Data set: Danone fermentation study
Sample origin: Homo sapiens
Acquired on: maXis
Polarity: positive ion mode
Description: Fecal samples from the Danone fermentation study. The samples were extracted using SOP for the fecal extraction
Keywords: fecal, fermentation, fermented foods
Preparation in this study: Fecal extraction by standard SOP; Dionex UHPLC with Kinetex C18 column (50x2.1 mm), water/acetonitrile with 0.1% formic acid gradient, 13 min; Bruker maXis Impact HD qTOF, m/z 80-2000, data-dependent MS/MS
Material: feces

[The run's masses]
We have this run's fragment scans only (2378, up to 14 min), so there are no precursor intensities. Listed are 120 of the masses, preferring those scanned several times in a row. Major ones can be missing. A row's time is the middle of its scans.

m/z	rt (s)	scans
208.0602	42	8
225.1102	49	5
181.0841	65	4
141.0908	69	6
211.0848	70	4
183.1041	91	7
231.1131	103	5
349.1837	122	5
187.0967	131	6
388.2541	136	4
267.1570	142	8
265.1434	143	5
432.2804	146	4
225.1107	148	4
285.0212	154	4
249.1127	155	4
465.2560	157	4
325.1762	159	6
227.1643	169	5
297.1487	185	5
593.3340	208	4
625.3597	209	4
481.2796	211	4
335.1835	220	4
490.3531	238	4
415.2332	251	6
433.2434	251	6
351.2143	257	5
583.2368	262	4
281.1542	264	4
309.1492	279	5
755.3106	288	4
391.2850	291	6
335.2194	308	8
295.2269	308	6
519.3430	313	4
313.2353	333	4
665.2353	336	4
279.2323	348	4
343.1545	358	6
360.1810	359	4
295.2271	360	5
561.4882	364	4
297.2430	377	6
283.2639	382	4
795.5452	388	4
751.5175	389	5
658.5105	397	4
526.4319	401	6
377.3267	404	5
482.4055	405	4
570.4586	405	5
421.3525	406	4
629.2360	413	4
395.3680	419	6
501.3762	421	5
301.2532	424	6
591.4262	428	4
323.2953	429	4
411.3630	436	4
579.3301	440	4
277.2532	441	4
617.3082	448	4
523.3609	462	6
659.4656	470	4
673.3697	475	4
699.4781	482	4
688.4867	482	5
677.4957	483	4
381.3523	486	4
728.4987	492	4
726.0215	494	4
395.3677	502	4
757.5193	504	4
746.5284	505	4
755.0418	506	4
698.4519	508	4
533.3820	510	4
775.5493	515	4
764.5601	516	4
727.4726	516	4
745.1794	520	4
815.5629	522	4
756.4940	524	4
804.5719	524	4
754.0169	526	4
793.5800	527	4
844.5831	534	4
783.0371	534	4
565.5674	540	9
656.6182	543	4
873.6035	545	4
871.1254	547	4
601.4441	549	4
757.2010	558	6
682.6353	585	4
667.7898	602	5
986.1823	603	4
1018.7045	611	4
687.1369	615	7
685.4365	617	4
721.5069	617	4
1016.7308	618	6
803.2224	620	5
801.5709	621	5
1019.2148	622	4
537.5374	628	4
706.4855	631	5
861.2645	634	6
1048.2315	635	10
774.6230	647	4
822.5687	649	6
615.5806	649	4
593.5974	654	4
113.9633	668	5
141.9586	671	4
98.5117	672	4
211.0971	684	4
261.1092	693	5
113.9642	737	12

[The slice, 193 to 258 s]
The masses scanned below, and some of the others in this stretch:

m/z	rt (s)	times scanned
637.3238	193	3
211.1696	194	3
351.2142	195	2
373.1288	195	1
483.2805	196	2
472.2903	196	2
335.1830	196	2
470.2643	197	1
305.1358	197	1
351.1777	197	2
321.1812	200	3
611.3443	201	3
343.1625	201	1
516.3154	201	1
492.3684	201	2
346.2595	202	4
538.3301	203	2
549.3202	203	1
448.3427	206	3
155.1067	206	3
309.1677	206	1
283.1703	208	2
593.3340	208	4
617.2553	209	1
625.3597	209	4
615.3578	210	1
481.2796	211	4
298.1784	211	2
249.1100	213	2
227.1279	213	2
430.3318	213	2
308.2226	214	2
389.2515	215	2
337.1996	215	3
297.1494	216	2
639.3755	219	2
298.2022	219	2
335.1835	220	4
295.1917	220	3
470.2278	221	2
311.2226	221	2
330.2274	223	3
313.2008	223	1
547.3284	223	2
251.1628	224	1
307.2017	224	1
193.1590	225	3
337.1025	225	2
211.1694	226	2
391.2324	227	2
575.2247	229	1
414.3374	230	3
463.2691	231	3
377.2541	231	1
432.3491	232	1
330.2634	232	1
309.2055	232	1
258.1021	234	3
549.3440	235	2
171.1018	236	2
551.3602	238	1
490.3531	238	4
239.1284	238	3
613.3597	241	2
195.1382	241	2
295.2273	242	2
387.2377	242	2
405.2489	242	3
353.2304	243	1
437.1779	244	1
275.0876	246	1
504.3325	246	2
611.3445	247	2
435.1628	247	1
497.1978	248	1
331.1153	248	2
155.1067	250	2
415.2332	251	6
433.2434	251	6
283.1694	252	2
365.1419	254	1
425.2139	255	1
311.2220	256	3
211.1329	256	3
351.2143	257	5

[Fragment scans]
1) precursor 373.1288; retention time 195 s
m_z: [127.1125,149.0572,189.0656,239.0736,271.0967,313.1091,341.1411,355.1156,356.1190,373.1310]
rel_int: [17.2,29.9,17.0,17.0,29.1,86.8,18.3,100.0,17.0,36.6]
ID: Tentative composition C20H21O7+.

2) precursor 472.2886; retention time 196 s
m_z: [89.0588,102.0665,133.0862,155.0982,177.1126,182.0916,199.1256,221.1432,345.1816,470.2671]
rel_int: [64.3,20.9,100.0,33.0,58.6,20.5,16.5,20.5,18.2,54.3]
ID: Tentative composition C24H42NO8+. This scan alone may not settle the call.
Peak formulas, by exact mass: m/z 177.1126 C8H17O4+; m/z 133.0862 C6H13O3+; m/z 89.0588 C4H9O2+

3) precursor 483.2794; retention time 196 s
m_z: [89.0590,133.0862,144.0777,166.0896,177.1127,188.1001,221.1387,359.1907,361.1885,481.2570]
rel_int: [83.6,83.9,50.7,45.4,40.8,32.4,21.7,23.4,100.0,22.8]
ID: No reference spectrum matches. Formula: undetermined. By mass alone: 133.0862 C6H13O3+, 89.0590 C4H9O2+. Possible markers: 133.0862 (polyethylene glycol unit), 89.0590 (polyethylene glycol unit).

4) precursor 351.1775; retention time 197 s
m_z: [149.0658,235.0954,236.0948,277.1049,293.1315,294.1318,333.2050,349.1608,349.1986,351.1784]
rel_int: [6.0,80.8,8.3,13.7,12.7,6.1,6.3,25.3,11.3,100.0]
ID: Tentative composition C17H28NaO6+. This scan alone may not settle the call.

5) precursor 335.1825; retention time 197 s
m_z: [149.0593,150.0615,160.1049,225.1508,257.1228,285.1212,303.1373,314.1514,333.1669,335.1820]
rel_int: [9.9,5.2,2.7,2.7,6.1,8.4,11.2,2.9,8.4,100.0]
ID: Tentative composition C17H28NaO5+. This spectrum alone may not be enough to confirm it.

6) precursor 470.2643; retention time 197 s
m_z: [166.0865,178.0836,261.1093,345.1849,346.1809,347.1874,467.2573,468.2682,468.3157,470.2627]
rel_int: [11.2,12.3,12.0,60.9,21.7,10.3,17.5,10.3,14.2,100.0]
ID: Tentative composition C26H36N3O5+. This scan alone may not settle the call.
Peak formulas, by exact mass: m/z 470.2627 C26H36N3O5+ precursor; m/z 346.1809 C23H24NO2+; m/z 345.1849 C24H25O2+; m/z 166.0865 C9H12NO2+

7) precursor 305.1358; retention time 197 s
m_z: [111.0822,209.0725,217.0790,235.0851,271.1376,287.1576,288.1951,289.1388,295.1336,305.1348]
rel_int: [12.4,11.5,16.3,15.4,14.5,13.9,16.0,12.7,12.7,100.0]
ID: Tentative composition C15H22NaO5+. This scan alone may not settle the call.

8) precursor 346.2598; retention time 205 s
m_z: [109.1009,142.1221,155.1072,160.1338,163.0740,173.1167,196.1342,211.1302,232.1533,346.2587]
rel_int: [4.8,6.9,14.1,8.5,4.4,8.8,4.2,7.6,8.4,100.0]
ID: Likely formula C18H35NO5 ([M+H]+, ion C18H36NO5+).
Peak formulas, by exact mass: m/z 346.2587 C18H36NO5+ precursor; m/z 232.1533 C11H22NO4+; m/z 173.1167 C9H17O3+; m/z 160.1338 C8H18NO2+; m/z 155.1072 C9H15O2+; m/z 142.1221 C8H16NO+; m/z 109.1009 C8H13+

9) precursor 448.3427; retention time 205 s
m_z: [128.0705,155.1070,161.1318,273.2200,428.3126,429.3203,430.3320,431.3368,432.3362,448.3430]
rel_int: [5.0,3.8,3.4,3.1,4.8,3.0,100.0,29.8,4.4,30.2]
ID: Ion formula C27H46NO4+; adduct and structure open. Likely class: Steroids and steroid derivatives.
Peak formulas, by exact mass: m/z 448.3430 C27H46NO4+ precursor; m/z 430.3320 C27H44NO3+ loss of H2O; m/z 128.0705 C6H10NO2+

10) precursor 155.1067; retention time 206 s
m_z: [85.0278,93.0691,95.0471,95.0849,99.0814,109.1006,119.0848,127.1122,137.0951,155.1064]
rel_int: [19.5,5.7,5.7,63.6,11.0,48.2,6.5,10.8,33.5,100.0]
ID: Ion formula C9H15O2+; adduct and structure open.
Peak formulas, by exact mass: m/z 155.1064 C9H15O2+ precursor; m/z 137.0951 C9H13O+ loss of H2O; m/z 127.1122 C8H15O+ loss of CO; m/z 119.0848 C9H11+ loss of 2 H2O; m/z 109.1006 C8H13+ loss of CH2O2; m/z 95.0849 C7H11+ loss of C2H4O2; m/z 93.0691 C7H9+ loss of C2H6O2; m/z 85.0278 C4H5O2+ loss of C5H10

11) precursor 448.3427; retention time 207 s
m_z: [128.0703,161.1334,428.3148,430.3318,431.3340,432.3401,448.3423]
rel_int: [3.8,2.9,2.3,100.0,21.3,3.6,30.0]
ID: Ion formula C27H46NO4+; adduct and structure open. Likely class: Steroids and steroid derivatives.
Peak formulas, by exact mass: m/z 448.3423 C27H46NO4+ precursor; m/z 430.3318 C27H44NO3+ loss of H2O

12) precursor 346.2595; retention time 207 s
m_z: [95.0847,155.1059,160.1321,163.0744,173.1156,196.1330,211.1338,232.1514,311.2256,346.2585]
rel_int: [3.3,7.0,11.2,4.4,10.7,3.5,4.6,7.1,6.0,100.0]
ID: Tentative composition C18H36NO5+. This scan alone may not settle the call.

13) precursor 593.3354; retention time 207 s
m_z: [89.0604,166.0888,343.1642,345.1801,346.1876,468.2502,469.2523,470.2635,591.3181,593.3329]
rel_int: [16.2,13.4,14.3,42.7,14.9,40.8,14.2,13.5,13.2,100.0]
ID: Likely formula C33H44N4O6 ([M+H]+, ion C33H45N4O6+). Likely class: Tetrapyrroles and derivatives. This scan alone may not settle the call.
Possible structures for C33H44N4O6 [M+H]+ (probability): CCC1=C(C)C(=O)NC1CC1=NC(=Cc2[nH]c(CC3NC(=O)C(CC)C3C)c(C)c2CCC(=O)O)C(CCC(=O)O)=C1C (in silico): 10%; CCC=C(C)C(Cc1[nH]c(C=C2N=C(CC3NC(=O)C(C)=C3CC)C(C)=C2CCC(=O)O)c(CCC(=O)O)c1C)NC=O: 3%; not listed: 87%
Peak formulas, by exact mass: m/z 593.3329 C33H45N4O6+ precursor; m/z 470.2635 C26H36N3O5+; m/z 346.1876 C19H26N2O4+•; m/z 345.1801 C19H25N2O4+; m/z 343.1642 C19H23N2O4+

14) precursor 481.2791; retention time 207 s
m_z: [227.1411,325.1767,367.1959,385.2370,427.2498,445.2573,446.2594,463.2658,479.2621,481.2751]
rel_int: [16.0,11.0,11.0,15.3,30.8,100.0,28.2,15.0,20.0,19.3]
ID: Tentative composition C26H41O8+. This scan alone may not settle the call.

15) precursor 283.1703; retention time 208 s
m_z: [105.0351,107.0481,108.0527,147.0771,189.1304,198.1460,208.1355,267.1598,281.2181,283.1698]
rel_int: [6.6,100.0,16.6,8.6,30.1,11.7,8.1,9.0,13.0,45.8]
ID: Tentative composition C19H23O2+. This scan alone may not settle the call.
Peak formulas, by exact mass: m/z 283.1698 C19H23O2+ precursor; m/z 107.0481 C7H7O+

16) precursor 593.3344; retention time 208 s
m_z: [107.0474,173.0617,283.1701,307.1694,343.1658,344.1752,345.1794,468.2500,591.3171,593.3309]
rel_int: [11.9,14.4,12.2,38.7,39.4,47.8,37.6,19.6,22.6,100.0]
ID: Tentative composition C33H45N4O6+. This scan alone may not settle the call.
Possible structures for C33H44N4O6 [M+H]+ (probability): Urobilinogen, CCC1=C(C)C(Cc2[nH]c(Cc3[nH]c(CC4NC(=O)C(C)=C4CC)c(C)c3CCC(=O)O)c(CCC(=O)O)c2C)NC1=O: 29%; not listed: 71%
Peak formulas, by exact mass: m/z 593.3309 C33H45N4O6+ precursor; m/z 345.1794 C19H25N2O4+; m/z 344.1752 C22H22N3O+; m/z 343.1658 C19H23N2O4+; m/z 307.1694 C21H23O2+; m/z 283.1701 C19H23O2+; m/z 107.0474 C5H5N3+•

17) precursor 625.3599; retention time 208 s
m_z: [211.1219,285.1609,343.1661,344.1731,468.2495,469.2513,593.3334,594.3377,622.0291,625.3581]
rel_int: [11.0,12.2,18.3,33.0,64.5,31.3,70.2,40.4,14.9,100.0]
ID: Likely formula C34H48N4O7 ([M+H]+, ion C34H49N4O7+). Likely class: Tetrapyrroles and derivatives.
Peak formulas, by exact mass: m/z 625.3581 C34H49N4O7+ precursor; m/z 593.3334 C33H45N4O6+ loss of CH4O; m/z 468.2495 C26H34N3O5+; m/z 344.1731 C19H24N2O4+•; m/z 343.1661 C19H23N2O4+; m/z 211.1219 C14H15N2+

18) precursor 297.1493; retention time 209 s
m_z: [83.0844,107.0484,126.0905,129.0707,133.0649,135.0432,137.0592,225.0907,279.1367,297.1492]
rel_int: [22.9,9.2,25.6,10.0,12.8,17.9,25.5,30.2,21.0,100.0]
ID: Tentative composition C19H21O3+.
Peak formulas, by exact mass: m/z 297.1492 C19H21O3+ precursor; m/z 279.1367 C19H19O2+ loss of H2O; m/z 225.0907 C15H13O2+ loss of C4H8O; m/z 137.0592 C8H9O2+; m/z 135.0432 C8H7O2+; m/z 133.0649 C9H9O+; m/z 129.0707 C10H9+; m/z 107.0484 C7H7O+

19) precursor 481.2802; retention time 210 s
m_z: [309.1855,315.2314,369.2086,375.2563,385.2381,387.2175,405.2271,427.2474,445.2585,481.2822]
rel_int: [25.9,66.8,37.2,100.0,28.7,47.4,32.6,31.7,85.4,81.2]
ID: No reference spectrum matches. Tentative formulas, best first: C27H37N4O4+ 0.13. Losses from the precursor: 2 H2O to 445.2585, 3 H2O to 427.2474.

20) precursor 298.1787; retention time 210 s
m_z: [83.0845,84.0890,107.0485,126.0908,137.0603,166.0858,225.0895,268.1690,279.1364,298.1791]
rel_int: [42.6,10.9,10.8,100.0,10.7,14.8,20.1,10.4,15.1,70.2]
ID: Tentative composition C17H25NNaO2+. This scan alone may not settle the call.
Possible structures for C17H25NO2 [M+Na]+ (probability): Menthyl anthranilate, CC1CCC(C(C)C)C(OC(=O)c2ccccc2N)C1: 13%; not listed: 87%
Peak formulas, by exact mass: m/z 298.1791 C17H25NNaO2+ precursor; m/z 166.0858 C9H12NO2+; m/z 137.0603 C8H9O2+; m/z 126.0908 C7H12NO+; m/z 107.0485 C7H7O+; m/z 83.0845 C6H11+

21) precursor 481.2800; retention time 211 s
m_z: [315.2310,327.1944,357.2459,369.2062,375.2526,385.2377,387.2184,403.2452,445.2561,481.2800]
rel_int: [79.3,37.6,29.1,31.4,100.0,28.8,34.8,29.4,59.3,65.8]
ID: Likely formula C26H40O8 ([M+H]+, ion C26H41O8+).
Peak formulas, by exact mass: m/z 481.2800 C26H41O8+ precursor; m/z 445.2561 C26H37O6+ loss of 2 H2O; m/z 385.2377 C24H33O4+; m/z 375.2526 C23H35O4+; m/z 369.2062 C23H29O4+; m/z 315.2310 C21H31O2+

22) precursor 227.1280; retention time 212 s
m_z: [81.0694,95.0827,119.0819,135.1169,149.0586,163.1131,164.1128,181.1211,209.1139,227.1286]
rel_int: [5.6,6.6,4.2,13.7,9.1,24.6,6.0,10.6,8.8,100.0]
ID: Ion formula C12H19O4+; adduct and structure open. This scan alone may not settle the call.

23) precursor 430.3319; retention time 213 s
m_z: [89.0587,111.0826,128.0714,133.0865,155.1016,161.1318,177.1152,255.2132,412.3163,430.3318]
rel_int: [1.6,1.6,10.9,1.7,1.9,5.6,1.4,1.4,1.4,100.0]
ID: Ion formula C27H44NO3+; adduct and structure open.
Peak formulas, by exact mass: m/z 430.3318 C27H44NO3+ precursor; m/z 177.1152 C11H15NO+•; m/z 161.1318 C12H17+; m/z 128.0714 C6H10NO2+

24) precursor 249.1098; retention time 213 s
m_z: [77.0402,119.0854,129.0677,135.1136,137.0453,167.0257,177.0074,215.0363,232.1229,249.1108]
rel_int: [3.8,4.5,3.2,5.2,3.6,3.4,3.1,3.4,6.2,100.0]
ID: Tentative composition C12H18NaO4+.

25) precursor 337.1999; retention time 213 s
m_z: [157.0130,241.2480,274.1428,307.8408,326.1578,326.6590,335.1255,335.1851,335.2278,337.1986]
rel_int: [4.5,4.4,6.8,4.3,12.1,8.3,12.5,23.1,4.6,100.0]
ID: Tentative composition C15H25N6O3+. This scan alone may not settle the call.

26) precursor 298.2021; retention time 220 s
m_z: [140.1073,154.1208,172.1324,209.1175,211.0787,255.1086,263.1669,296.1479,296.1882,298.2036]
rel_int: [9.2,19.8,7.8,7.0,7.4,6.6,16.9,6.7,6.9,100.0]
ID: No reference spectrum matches. Formula: undetermined. By mass alone: 140.1073 C8H14NO+.

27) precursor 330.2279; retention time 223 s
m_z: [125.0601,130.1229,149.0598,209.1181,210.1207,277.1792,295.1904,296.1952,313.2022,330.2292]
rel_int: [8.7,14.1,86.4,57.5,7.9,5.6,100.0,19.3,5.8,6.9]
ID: Likely formula C17H28O5 ([M+NH4]+, ion C17H32NO5+).
Peak formulas, by exact mass: m/z 330.2292 C17H32NO5+ precursor; m/z 295.1904 C17H27O4+ loss of H2O + NH3; m/z 277.1792 C17H25O3+ loss of 2 H2O + NH3; m/z 149.0598 C9H9O2+; m/z 125.0601 C7H9O2+

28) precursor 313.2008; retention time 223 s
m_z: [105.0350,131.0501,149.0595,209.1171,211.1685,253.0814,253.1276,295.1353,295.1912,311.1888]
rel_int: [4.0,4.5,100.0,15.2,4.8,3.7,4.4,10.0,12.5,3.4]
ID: Elutes with scan 27, and together they fit one molecule, C17H28O5, as [M+NH4]+ there and [M+H]+ here. Tentatively Arteether, CCOC1OC2OC3(C)CCC4C(C)CCC(C1C)C24OO3 (C17H28O5, [M+H]+). This scan alone may not settle the call.
Possible structures for C17H28O5 [M+H]+ (probability): Arteether, CCOC1OC2OC3(C)CCC4C(C)CCC(C1C)C24OO3: 54%; CC1CCC2C(C)C(CCO)OC3OC4(C)CCC1C32OO4: 4%; not listed: 42%
Peak formulas, by exact mass: m/z 295.1912 C17H27O4+ loss of H2O; m/z 211.1685 C13H23O2+; m/z 209.1171 C12H17O3+; m/z 149.0595 C9H9O2+

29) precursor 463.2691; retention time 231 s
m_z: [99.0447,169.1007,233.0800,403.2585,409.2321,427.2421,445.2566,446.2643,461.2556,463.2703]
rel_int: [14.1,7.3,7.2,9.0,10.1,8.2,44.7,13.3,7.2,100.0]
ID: Ion formula C26H39O7+; adduct and structure open.
Peak formulas, by exact mass: m/z 463.2703 C26H39O7+ precursor; m/z 446.2643 C26H38O6+•; m/z 445.2566 C26H37O6+ loss of H2O; m/z 233.0800 C13H13O4+; m/z 169.1007 C13H13+; m/z 99.0447 C5H7O2+

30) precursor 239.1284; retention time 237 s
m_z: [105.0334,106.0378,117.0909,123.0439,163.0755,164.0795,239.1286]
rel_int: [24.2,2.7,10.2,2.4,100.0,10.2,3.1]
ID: Likely formula C13H18O4 ([M+H]+, ion C13H19O4+). Likely class: Benzene and substituted derivatives.
Peak formulas, by exact mass: m/z 239.1286 C13H19O4+ precursor; m/z 163.0755 C10H11O2+ loss of C3H8O2; m/z 117.0909 C6H13O2+; m/z 105.0334 C7H5O+

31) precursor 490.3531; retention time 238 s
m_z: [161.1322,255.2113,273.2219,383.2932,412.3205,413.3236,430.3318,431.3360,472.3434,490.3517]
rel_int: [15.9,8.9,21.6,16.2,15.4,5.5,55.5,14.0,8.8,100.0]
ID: Likely formula C29H47NO5 ([M+H]+, ion C29H48NO5+). Likely class: Steroids and steroid derivatives.
Possible structures for C29H47NO5 [M+H]+ (probability): CC(=O)OC1CC(CO)CNC12OC1CC3C4CCC5CC(O)CCC5(C)C4CCC3(C)C1C2C (in silico): 15%; CC(=O)OC1CCC2(C)C(CCC3C2CCC2(C)C3CC3OC4(NCC(CO)CC4O)C(C)C32)C1 (in silico): 3%; not listed: 82%
Peak formulas, by exact mass: m/z 490.3517 C29H48NO5+ precursor; m/z 472.3434 C29H46NO4+ loss of H2O; m/z 430.3318 C27H44NO3+ loss of C2H4O2; m/z 412.3205 C27H42NO2+ loss of C2H6O3; m/z 383.2932 C26H39O2+; m/z 273.2219 C19H29O+; m/z 255.2113 C19H27+; m/z 161.1322 C12H17+

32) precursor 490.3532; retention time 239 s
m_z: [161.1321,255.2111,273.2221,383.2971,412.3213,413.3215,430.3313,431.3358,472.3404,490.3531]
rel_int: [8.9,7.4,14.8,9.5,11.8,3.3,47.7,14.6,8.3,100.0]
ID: Likely formula C29H47NO5 ([M+H]+, ion C29H48NO5+). Likely class: Steroids and steroid derivatives.
Possible structures for C29H47NO5 [M+H]+ (probability): CC(=O)OC1CC(CO)CNC12OC1CC3C4CCC5CC(O)CCC5(C)C4CCC3(C)C1C2C (in silico): 15%; CC(=O)OC1CCC2(C)C(CCC3C2CCC2(C)C3CC3OC4(NCC(CO)CC4O)C(C)C32)C1 (in silico): 3%; not listed: 82%
Peak formulas, by exact mass: m/z 490.3531 C29H48NO5+ precursor; m/z 472.3404 C29H46NO4+ loss of H2O; m/z 430.3313 C27H44NO3+ loss of C2H4O2; m/z 412.3213 C27H42NO2+ loss of C2H6O3; m/z 273.2221 C19H29O+; m/z 255.2111 C19H27+; m/z 161.1321 C12H17+

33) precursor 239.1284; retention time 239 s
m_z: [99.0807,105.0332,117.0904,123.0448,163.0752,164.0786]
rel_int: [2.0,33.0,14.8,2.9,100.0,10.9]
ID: Likely formula C13H18O4 ([M+H]+, ion C13H19O4+). Likely class: Benzene and substituted derivatives.
Peak formulas, by exact mass: m/z 163.0752 C10H11O2+ loss of C3H8O2; m/z 117.0904 C6H13O2+; m/z 105.0332 C7H5O+

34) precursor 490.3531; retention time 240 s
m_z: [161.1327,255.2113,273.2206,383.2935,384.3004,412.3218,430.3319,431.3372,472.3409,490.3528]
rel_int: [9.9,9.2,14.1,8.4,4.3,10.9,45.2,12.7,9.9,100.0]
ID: Ion formula C29H48NO5+; adduct and structure open. Likely class: Steroids and steroid derivatives.
Peak formulas, by exact mass: m/z 490.3528 C29H48NO5+ precursor; m/z 472.3409 C29H46NO4+ loss of H2O; m/z 430.3319 C27H44NO3+ loss of C2H4O2; m/z 412.3218 C27H42NO2+ loss of C2H6O3; m/z 383.2935 C26H39O2+; m/z 273.2206 C19H29O+; m/z 255.2113 C19H27+; m/z 161.1327 C12H17+

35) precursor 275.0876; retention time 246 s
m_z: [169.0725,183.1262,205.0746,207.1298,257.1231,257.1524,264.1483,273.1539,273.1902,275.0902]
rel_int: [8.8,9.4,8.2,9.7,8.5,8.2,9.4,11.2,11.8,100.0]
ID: Tentative composition C13H16NaO5+. Another ion of the same compound would help confirm this.

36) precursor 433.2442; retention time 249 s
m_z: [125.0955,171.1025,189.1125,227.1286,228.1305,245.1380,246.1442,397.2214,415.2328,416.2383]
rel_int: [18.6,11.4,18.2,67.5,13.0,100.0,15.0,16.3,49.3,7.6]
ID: Tentative composition C21H37O9+.
Peak formulas, by exact mass: m/z 415.2328 C21H35O8+ loss of H2O; m/z 397.2214 C21H33O7+ loss of 2 H2O; m/z 245.1380 C12H21O5+; m/z 189.1125 C9H17O4+; m/z 125.0955 C8H13O+

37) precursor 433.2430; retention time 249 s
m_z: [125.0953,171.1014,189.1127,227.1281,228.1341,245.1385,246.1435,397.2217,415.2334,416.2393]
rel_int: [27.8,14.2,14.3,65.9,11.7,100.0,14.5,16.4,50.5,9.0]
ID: Tentative composition C21H37O9+.
Peak formulas, by exact mass: m/z 415.2334 C21H35O8+ loss of H2O; m/z 397.2217 C21H33O7+ loss of 2 H2O; m/z 245.1385 C12H21O5+; m/z 227.1281 C12H19O4+; m/z 189.1127 C9H17O4+; m/z 171.1014 C9H15O3+; m/z 125.0953 C8H13O+

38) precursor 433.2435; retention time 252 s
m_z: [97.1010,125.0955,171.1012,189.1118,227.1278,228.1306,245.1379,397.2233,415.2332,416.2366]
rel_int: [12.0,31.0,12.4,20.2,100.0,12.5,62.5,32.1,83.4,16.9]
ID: Tentative composition C21H37O9+.
Peak formulas, by exact mass: m/z 415.2332 C21H35O8+ loss of H2O; m/z 397.2233 C21H33O7+ loss of 2 H2O; m/z 245.1379 C12H21O5+; m/z 227.1278 C12H19O4+; m/z 189.1118 C9H17O4+; m/z 171.1012 C9H15O3+; m/z 125.0955 C8H13O+; m/z 97.1010 C7H13+

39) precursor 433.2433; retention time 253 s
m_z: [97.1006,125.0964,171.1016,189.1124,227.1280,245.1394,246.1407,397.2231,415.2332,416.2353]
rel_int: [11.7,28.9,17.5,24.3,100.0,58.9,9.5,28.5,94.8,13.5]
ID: Tentative composition C21H37O9+.
Peak formulas, by exact mass: m/z 415.2332 C21H35O8+ loss of H2O; m/z 397.2231 C21H33O7+ loss of 2 H2O; m/z 227.1280 C12H19O4+; m/z 189.1124 C9H17O4+; m/z 171.1016 C9H15O3+; m/z 125.0964 C8H13O+; m/z 97.1006 C7H13+

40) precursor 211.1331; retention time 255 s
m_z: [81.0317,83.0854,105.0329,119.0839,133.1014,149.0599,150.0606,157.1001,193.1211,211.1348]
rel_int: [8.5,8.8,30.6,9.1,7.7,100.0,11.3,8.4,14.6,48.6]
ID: Ion formula C12H19O3+; adduct and structure open.
Peak formulas, by exact mass: m/z 211.1348 C12H19O3+ precursor; m/z 193.1211 C12H17O2+ loss of H2O; m/z 157.1001 C12H13+ loss of 3 H2O; m/z 149.0599 C9H9O2+; m/z 133.1014 C10H13+ loss of C2H6O3; m/z 105.0329 C7H5O+; m/z 83.0854 C6H11+

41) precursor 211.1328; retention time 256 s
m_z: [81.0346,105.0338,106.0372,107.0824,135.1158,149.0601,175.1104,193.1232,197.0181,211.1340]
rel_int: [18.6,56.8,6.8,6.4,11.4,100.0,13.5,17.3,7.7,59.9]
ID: Ion formula C12H19O3+; adduct and structure open.
Peak formulas, by exact mass: m/z 211.1340 C12H19O3+ precursor; m/z 149.0601 C9H9O2+; m/z 135.1158 C10H15+ loss of C2H4O3; m/z 105.0338 C7H5O+

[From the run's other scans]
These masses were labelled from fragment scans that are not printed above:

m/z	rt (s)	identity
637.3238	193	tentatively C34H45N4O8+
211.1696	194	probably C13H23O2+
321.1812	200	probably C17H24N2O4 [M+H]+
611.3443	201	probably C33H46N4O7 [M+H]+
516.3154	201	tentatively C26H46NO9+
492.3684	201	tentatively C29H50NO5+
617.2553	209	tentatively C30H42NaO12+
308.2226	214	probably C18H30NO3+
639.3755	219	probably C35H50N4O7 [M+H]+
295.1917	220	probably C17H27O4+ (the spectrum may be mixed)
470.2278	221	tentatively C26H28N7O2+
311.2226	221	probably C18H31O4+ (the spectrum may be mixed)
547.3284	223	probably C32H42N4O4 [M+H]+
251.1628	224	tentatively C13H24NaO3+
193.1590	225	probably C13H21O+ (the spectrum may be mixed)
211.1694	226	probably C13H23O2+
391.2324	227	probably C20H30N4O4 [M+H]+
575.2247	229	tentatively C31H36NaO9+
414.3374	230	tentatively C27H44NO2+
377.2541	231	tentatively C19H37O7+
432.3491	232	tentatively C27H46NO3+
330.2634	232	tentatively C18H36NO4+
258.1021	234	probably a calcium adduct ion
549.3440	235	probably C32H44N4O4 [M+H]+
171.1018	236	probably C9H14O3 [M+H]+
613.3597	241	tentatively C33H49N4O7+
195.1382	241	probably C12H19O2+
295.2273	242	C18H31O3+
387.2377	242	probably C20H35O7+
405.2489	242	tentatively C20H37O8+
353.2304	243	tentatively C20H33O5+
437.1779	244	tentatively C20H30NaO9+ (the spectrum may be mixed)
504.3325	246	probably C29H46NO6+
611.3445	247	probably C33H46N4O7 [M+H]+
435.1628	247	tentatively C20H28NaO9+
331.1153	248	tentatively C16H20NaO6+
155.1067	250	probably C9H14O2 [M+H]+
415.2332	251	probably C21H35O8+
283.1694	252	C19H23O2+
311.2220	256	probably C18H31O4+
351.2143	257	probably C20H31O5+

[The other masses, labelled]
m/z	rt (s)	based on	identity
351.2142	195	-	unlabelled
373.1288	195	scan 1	tentatively C20H21O7+
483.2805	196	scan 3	unlabelled
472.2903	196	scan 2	tentatively C24H42NO8+
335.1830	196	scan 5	tentatively C17H28NaO5+
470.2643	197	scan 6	tentatively C26H36N3O5+
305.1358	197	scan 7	tentatively C15H22NaO5+
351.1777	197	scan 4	tentatively C17H28NaO6+
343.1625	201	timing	probably [M+Na]+ of the molecule that gives 321.1812 (C17H24N2O4)
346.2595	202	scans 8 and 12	probably C18H35NO5 [M+H]+
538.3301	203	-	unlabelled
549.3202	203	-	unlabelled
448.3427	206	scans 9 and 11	C27H46NO4+
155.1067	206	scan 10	C9H15O2+
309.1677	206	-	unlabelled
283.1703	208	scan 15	tentatively C19H23O2+
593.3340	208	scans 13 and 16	probably C33H44N4O6 [M+H]+
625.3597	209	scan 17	probably C34H48N4O7 [M+H]+
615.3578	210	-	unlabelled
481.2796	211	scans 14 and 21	probably C26H40O8 [M+H]+
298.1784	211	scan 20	tentatively C17H25NNaO2+
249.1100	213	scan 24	tentatively C12H18NaO4+
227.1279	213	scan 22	probably C12H19O4+
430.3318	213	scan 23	C27H44NO3+
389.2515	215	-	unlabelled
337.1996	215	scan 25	tentatively C15H25N6O3+
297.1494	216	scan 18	tentatively C19H21O3+
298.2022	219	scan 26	unlabelled
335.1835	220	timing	probably [M+Na]+ of the molecule that gives 313.2008 (tentatively Arteether)
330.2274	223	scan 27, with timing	probably [M+NH4]+ of the molecule that gives 313.2008 (tentatively Arteether)
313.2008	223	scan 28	tentatively Arteether, C17H28O5 [M+H]+
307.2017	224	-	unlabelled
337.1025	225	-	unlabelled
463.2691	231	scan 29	C26H39O7+
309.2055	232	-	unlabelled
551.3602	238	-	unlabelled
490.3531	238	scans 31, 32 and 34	probably C29H47NO5 [M+H]+
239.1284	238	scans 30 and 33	probably C13H18O4 [M+H]+
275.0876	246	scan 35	tentatively C13H16NaO5+
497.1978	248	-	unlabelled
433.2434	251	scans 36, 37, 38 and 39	tentatively C21H37O9+
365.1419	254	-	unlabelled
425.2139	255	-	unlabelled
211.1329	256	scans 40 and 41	C12H19O3+

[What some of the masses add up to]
- At 200 s, 2 masses probably come from one molecule, C17H24N2O4: 321.1812 [M+H]+ and 343.1625 [M+Na]+.
- At 223 s, 3 masses probably come from one molecule, tentatively Arteether (C17H28O5): 313.2008 [M+H]+, 335.1835 [M+Na]+ and 330.2274 [M+NH4]+.